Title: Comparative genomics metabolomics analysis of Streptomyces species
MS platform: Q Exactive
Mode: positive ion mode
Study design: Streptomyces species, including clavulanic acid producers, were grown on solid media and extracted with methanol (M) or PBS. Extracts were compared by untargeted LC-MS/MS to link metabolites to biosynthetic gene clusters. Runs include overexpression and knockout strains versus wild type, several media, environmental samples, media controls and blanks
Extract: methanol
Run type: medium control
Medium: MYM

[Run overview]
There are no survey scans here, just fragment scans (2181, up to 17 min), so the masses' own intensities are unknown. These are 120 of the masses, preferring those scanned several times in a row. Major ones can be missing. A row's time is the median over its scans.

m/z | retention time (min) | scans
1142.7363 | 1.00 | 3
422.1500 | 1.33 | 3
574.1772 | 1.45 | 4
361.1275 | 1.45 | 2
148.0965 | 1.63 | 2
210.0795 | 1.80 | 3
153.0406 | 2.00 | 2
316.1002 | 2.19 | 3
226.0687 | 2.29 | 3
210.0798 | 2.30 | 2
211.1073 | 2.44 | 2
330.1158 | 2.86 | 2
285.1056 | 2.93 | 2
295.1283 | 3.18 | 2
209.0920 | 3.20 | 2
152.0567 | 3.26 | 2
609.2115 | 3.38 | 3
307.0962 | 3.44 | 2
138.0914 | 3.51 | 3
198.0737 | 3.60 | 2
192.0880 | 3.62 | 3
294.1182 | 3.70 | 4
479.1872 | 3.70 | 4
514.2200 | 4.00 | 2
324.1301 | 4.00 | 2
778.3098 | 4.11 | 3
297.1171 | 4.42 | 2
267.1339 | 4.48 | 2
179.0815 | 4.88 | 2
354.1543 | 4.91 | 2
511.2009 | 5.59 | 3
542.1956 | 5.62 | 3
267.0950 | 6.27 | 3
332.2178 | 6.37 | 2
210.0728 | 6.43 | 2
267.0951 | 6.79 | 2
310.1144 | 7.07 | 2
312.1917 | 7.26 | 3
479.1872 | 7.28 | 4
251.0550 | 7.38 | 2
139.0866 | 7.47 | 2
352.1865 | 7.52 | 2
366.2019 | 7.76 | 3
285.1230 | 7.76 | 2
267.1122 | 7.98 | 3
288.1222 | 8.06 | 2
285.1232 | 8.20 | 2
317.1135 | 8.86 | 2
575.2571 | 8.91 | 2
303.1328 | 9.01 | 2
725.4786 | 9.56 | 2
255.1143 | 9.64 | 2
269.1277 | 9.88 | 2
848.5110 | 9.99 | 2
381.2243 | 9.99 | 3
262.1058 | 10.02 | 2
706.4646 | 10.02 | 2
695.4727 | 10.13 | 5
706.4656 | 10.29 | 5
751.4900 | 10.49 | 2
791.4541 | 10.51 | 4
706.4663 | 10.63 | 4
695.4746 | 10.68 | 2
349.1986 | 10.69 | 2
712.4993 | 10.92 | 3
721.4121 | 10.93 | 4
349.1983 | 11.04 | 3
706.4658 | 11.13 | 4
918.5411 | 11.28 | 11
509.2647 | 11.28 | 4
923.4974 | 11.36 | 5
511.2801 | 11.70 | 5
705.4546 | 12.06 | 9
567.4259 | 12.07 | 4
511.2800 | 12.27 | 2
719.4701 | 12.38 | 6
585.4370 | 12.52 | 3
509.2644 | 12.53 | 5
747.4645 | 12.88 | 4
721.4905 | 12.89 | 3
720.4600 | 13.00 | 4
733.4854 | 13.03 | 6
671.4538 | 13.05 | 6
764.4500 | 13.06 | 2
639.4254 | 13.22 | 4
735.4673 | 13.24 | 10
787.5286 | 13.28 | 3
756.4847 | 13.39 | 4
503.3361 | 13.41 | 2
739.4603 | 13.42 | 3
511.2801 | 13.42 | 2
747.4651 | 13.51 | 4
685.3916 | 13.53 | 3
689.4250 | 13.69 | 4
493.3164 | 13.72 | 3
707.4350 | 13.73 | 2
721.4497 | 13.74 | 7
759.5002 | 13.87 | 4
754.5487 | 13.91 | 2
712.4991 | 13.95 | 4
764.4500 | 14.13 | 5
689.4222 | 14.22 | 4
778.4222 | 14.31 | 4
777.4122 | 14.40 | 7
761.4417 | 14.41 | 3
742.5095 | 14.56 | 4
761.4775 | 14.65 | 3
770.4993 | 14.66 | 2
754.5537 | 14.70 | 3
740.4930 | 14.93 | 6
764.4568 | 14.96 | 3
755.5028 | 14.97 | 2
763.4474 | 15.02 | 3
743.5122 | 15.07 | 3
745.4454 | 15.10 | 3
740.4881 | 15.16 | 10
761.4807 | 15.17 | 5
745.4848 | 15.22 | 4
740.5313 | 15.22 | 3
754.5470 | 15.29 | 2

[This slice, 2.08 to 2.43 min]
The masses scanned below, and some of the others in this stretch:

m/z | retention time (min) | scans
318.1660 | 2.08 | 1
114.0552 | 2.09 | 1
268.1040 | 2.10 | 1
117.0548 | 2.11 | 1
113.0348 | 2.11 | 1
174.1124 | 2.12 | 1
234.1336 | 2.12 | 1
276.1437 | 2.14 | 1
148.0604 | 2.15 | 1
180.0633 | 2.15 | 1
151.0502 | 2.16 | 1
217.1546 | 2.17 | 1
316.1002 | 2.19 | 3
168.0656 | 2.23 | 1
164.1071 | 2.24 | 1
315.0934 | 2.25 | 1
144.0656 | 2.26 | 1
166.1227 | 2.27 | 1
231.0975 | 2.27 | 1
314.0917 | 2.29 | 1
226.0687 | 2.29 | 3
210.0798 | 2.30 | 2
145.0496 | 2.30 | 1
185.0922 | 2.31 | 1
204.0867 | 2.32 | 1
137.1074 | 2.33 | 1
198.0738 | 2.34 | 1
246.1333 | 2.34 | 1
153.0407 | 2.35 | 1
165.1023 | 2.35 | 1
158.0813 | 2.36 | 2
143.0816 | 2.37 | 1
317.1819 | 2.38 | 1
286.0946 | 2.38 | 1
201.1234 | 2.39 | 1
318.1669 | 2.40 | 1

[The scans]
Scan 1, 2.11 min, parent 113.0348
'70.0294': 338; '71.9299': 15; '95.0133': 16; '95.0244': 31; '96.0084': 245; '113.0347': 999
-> Assigned ions: 96.0084 C4H2NO2+, 95.0244 C4H3N2O+, 70.0294 C3H4NO+. The ion is C4H5N2O2+.

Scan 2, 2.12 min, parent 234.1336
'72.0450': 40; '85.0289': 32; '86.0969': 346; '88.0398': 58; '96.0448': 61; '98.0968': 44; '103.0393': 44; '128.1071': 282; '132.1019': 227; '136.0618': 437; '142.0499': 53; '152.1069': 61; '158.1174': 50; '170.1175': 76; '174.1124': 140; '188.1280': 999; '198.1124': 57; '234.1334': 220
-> Peaks explained: 188.1280 C9H18NO3+, 174.1124 C8H16NO3+, 170.1175 C9H16NO2+, 132.1019 C6H14NO2+, 128.1071 C7H14NO+, 86.0969 C5H12N+. C10H20NO5+; most likely C10H19NO5 as [M+H]+. No structure assigned.
Chance of each structure for C10H19NO5 [M+H]+: CC(C)CC(NCC(O)CC(=O)O)C(=O)O (in silico) (0.16) | CC(C)CC(NCCC(O)C(=O)O)C(=O)O (0.11) | not listed (0.73)

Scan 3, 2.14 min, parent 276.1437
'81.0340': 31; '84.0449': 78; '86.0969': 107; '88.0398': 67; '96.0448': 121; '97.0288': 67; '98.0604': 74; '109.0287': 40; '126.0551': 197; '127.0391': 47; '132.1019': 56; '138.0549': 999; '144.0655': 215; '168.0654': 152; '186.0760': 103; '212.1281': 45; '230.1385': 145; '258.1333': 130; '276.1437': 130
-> Assigned ions: 230.1385 C11H20NO4+, 144.0655 C6H10NO3+, 138.0549 C7H8NO2+, 126.0551 C6H8NO2+. The ion is C12H22NO6+.
Chance of each structure: CC(=O)NC1C(OC2CCC2)OC(CO)C(O)C1O as [M+H]+ (0.18) | CC(C)CC(NC(C=O)C(O)C(O)C(O)CO)C(=O)O as [M+H-H2O]+ (0.09) | not listed (0.73)

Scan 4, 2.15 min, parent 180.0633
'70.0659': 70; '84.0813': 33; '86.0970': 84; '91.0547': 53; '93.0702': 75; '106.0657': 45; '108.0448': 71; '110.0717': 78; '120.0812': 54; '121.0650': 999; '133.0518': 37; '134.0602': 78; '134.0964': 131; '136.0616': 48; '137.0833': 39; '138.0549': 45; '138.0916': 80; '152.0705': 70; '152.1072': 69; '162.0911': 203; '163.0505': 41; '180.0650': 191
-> Tentative composition C7H11NNaO3+. This ion alone may not settle the call.

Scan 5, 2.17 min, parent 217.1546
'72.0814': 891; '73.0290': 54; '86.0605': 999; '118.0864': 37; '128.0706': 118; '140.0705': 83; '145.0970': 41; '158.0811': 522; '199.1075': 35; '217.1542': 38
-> Fragments: 158.0811 C7H12NO3+, 86.0605 C4H8NO+, 72.0814 C4H10N+. C10H21N2O3+; most likely C10H20N2O3 as [M+H]+. No structure assigned. Class: Carboxylic acids and derivatives.

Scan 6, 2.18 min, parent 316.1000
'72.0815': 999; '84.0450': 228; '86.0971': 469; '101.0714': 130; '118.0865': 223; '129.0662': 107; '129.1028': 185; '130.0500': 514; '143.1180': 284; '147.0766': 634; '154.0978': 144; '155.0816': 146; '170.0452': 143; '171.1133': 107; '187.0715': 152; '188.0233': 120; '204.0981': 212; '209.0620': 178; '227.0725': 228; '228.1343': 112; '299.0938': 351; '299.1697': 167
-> Fragments: 170.0452 C7H8NO4+, 130.0500 C5H8NO3+, 118.0865 C5H12NO2+, 86.0971 C5H12N+, 84.0450 C4H6NO+, 72.0815 C4H10N+. Tentative composition C11H19NNaO8+.

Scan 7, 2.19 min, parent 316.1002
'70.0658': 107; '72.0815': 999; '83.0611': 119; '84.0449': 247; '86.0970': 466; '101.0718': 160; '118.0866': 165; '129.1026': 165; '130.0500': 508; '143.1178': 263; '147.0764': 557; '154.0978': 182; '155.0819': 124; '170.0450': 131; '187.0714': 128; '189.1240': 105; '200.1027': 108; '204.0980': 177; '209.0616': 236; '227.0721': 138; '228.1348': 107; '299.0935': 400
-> Tentative composition C11H19NNaO8+.

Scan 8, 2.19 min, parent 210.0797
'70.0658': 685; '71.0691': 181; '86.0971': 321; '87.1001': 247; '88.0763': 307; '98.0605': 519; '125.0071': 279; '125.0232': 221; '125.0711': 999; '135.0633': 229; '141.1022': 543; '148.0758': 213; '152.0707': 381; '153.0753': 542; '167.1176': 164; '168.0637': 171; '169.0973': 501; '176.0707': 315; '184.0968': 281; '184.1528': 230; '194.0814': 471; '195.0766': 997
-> Tentative composition C7H16NO4S+. This scan alone may not settle the call. Some main peaks are unassigned, so the spectrum may be mixed.

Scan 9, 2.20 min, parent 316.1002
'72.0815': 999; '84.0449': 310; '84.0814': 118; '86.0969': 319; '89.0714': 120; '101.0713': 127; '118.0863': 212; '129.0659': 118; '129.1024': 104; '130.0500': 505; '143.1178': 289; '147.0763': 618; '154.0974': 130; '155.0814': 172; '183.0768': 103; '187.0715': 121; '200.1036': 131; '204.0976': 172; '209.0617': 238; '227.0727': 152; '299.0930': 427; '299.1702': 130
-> Assigned product ions: 130.0500 C5H8NO3+, 72.0815 C4H10N+. Tentative composition C11H19NNaO8+.

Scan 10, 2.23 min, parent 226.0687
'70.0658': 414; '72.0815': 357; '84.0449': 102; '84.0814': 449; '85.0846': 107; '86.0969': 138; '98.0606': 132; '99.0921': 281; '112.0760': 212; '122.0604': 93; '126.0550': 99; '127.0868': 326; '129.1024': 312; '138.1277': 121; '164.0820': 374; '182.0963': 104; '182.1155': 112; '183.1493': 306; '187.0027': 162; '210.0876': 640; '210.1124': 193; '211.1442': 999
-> Tentative composition C8H13NNaO5+. This ion alone may not settle the call. Some main peaks are unassigned, so the spectrum may be mixed.

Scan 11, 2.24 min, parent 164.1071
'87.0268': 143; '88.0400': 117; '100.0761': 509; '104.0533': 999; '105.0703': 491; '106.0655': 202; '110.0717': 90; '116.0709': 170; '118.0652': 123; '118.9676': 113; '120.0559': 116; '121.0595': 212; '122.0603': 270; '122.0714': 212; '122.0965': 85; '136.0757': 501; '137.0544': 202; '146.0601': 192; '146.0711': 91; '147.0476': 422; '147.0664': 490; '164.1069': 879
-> Losses from the precursor: C2H4 to 136.0757, C3H6 to 122.0603, C2H6O to 118.0652. The ion is C10H14NO+. This scan alone may not settle the call.

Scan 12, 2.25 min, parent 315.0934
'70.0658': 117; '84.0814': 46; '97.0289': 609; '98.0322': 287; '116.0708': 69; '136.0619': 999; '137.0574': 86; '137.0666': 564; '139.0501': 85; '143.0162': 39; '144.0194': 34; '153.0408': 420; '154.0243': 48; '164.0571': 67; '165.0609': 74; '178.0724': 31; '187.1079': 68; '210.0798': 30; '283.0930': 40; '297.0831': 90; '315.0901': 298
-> Losses from the precursor: C6H10O5 to 153.0408. Fragments with one fitting formula: 164.0571 C6H6N5O+, 139.0501 C6H7N2O2+, 136.0619 C5H6N5+, 116.0708 C5H10NO2+, 97.0289 C5H5O2+. Commonly read as 136.0619 (protonated adenine), though other structures fit. No confident formula. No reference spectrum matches.

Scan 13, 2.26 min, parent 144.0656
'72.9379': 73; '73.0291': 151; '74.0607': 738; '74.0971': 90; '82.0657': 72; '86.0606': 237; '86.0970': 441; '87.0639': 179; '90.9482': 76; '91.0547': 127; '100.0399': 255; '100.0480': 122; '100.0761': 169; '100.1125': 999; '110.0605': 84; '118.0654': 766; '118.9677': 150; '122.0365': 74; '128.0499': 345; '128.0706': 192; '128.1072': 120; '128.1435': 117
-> Losses from the precursor: CO2 to 100.0761. Tentative composition C6H10NO3+. Some main peaks are unassigned, so the spectrum may be mixed.

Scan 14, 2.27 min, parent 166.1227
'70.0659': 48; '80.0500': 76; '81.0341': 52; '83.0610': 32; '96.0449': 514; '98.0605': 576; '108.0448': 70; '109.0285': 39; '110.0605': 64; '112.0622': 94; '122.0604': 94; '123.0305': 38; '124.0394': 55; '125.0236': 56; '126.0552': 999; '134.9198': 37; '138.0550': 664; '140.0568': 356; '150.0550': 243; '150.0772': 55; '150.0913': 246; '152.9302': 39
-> Losses from the precursor: C5H8 to 98.0605. Tentative composition C10H16NO+. Some main peaks are unassigned, so the spectrum may be mixed.

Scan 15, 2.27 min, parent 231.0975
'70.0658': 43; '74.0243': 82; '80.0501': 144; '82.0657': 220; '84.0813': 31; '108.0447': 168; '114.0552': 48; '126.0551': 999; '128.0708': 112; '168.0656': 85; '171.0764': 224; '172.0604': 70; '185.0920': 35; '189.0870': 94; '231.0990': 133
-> Fragment formulas: 171.0764 C7H11N2O3+, 126.0551 C6H8NO2+, 108.0447 C6H6NO+, 82.0657 C5H8N+. C9H15N2O5+; most likely C9H14N2O5 as [M+H]+. No structure assigned. Class: Carboxylic acids and derivatives.

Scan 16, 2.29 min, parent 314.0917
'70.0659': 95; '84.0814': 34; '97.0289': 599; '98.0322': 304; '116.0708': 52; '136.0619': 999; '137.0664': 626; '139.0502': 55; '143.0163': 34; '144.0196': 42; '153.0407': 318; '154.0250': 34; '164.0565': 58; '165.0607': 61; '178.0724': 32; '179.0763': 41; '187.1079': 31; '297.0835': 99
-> Fragments: 136.0619 C5H6N5+, 97.0289 C5H5O2+. Likely 5'-Deoxy-5'-(methylsulfinyl)adenosine, C[S+]([O-])CC1OC(n2cnc3c(N)ncnc32)C(O)C1O or a close isomer (C11H15N5O4S, [M+H]+). Class: 5'-deoxyribonucleosides.
Chance of each structure for C11H15N5O4S [M+H]+: 5'-Deoxy-5'-(methylsulfinyl)adenosine, C[S+]([O-])CC1OC(n2cnc3c(N)ncnc32)C(O)C1O (0.36) | not listed (0.64)

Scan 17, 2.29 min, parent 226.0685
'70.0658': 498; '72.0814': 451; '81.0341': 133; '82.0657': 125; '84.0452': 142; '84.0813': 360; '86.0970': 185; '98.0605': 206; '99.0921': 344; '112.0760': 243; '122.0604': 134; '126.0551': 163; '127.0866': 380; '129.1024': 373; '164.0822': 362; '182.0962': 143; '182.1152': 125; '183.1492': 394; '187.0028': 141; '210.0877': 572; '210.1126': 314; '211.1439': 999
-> The ion is C8H13NNaO5+. This ion alone may not settle the call. Some main peaks are unassigned, so the spectrum may be mixed.

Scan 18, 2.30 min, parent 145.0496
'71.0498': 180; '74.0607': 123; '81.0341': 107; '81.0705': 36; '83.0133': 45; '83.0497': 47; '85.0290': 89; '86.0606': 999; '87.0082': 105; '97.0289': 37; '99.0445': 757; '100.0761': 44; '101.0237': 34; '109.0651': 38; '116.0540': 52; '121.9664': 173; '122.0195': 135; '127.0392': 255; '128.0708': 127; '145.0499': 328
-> Losses from the precursor: H2O to 127.0392, CH2O2 to 99.0445, CH2O2 + H2O to 81.0341, C2H2O3 to 71.0498. Assigned ions: 127.0392 C6H7O3+, 99.0445 C5H7O2+, 87.0082 C3H3O3+, 85.0290 C4H5O2+, 81.0341 C5H5O+, 71.0498 C4H7O+. The ion is C6H9O4+.

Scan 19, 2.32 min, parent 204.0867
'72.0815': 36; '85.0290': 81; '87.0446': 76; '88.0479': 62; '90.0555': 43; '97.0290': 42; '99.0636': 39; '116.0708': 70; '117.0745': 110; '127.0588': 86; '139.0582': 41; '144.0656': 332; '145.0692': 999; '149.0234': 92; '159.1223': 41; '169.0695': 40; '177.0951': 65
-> Losses from the precursor: C2H4O2 to 144.0656. Fragment formulas: 144.0656 C6H10NO3+, 116.0708 C5H10NO2+, 87.0446 C4H7O2+, 85.0290 C4H5O2+. C8H14NO5+; most likely C8H13NO5 as [M+H]+. No structure assigned. Some main peaks are unassigned, so the spectrum may be mixed.

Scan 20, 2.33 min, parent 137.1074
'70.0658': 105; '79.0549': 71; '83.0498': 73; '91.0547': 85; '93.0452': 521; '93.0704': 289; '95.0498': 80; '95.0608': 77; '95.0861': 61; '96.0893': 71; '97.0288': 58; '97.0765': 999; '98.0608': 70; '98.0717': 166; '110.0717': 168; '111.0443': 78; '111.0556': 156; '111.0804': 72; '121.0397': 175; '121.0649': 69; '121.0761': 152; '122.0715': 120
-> Fragments: 121.0761 C7H9N2+, 97.0765 C5H9N2+, 93.0704 C7H9+, 93.0452 C5H5N2+, 91.0547 C7H7+, 70.0658 C4H8N+. The ion is C8H13N2+.

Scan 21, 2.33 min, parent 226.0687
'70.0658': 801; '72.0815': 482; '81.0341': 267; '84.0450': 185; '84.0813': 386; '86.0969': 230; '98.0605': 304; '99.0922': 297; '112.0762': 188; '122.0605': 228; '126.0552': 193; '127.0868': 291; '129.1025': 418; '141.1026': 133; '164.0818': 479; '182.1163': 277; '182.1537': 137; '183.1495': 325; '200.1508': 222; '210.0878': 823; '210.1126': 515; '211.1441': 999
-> The ion is C8H13NNaO5+. This ion alone may not settle the call. Some main peaks are unassigned, so the spectrum may be mixed.

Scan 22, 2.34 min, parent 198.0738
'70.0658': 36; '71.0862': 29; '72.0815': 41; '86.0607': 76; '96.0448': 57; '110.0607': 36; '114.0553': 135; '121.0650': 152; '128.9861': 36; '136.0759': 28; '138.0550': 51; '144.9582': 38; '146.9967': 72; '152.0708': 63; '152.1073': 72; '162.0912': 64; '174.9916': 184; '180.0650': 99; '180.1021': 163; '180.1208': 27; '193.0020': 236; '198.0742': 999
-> Tentative composition C7H13NNaO4+. This scan alone may not settle the call.

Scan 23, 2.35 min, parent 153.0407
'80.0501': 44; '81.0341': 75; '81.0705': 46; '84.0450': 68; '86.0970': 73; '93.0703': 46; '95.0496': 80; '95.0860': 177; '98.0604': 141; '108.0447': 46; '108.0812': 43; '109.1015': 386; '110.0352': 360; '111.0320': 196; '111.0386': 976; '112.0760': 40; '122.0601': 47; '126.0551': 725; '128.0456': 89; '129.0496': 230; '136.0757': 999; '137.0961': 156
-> Losses from the precursor: HNCO to 110.0352. C5H5N4O2+; most likely C5H4N4O2 as [M+H]+. No structure assigned. Some main peaks are unassigned, so the spectrum may be mixed.

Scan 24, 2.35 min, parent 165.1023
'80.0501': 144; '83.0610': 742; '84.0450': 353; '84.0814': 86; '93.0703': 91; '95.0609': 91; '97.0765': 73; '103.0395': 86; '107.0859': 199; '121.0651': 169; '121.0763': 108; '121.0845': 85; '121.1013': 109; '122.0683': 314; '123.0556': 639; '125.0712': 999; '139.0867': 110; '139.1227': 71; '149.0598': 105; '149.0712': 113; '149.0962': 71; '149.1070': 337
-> Fragments: 125.0712 C6H9N2O+, 83.0610 C4H7N2+. The ion is C9H13N2O+.

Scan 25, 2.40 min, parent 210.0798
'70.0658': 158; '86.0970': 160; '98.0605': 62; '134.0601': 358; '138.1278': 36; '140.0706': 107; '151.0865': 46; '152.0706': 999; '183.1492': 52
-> Tentative composition C7H16NO4S+. The call may need more than this one scan. Some main peaks are unassigned, so the spectrum may be mixed.

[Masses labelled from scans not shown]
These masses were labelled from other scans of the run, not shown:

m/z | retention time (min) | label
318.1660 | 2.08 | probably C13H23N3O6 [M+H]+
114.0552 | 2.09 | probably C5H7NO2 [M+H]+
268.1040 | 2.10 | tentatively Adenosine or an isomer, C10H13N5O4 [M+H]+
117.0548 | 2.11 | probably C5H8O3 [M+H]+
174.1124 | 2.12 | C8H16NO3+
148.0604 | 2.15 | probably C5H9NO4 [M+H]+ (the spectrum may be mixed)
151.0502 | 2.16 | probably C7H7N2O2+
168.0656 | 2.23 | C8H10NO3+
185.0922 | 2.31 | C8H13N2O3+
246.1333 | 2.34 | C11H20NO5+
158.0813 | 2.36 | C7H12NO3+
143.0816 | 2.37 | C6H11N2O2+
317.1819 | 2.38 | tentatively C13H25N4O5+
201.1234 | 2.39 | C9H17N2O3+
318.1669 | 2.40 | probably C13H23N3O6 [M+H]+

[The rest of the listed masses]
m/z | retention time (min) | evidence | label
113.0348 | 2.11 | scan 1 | C4H5N2O2+
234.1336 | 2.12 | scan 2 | probably C10H19NO5 [M+H]+
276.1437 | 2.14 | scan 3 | C12H22NO6+
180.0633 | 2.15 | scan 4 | tentatively C7H11NNaO3+
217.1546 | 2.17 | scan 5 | probably C10H20N2O3 [M+H]+
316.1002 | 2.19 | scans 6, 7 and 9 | tentatively C11H19NNaO8+
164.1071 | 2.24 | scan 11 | probably C10H14NO+
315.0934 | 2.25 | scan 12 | no label
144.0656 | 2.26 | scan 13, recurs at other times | tentatively C6H10NO3+ (the spectrum may be mixed) (perhaps background, or a peak's tail)
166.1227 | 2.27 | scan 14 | tentatively C10H16NO+ (the spectrum may be mixed)
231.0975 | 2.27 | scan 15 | probably C9H14N2O5 [M+H]+
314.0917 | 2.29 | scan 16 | likely 5'-Deoxy-5'-(methylsulfinyl)adenosine or an isomer, C11H15N5O4S [M+H]+
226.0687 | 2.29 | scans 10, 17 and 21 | tentatively C8H13NNaO5+ (the spectrum may be mixed)
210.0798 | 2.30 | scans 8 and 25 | tentatively C7H16NO4S+ (the spectrum may be mixed)
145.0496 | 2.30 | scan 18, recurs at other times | probably C6H9O4+ (perhaps background, or a peak's tail)
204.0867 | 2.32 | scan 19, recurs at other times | probably C8H13NO5 [M+H]+ (the spectrum may be mixed) (perhaps background, or a peak's tail)
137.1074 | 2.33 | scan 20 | C8H13N2+
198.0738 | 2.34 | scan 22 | tentatively C7H13NNaO4+
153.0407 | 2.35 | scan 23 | probably C5H4N4O2 [M+H]+ (the spectrum may be mixed)
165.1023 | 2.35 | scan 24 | C9H13N2O+
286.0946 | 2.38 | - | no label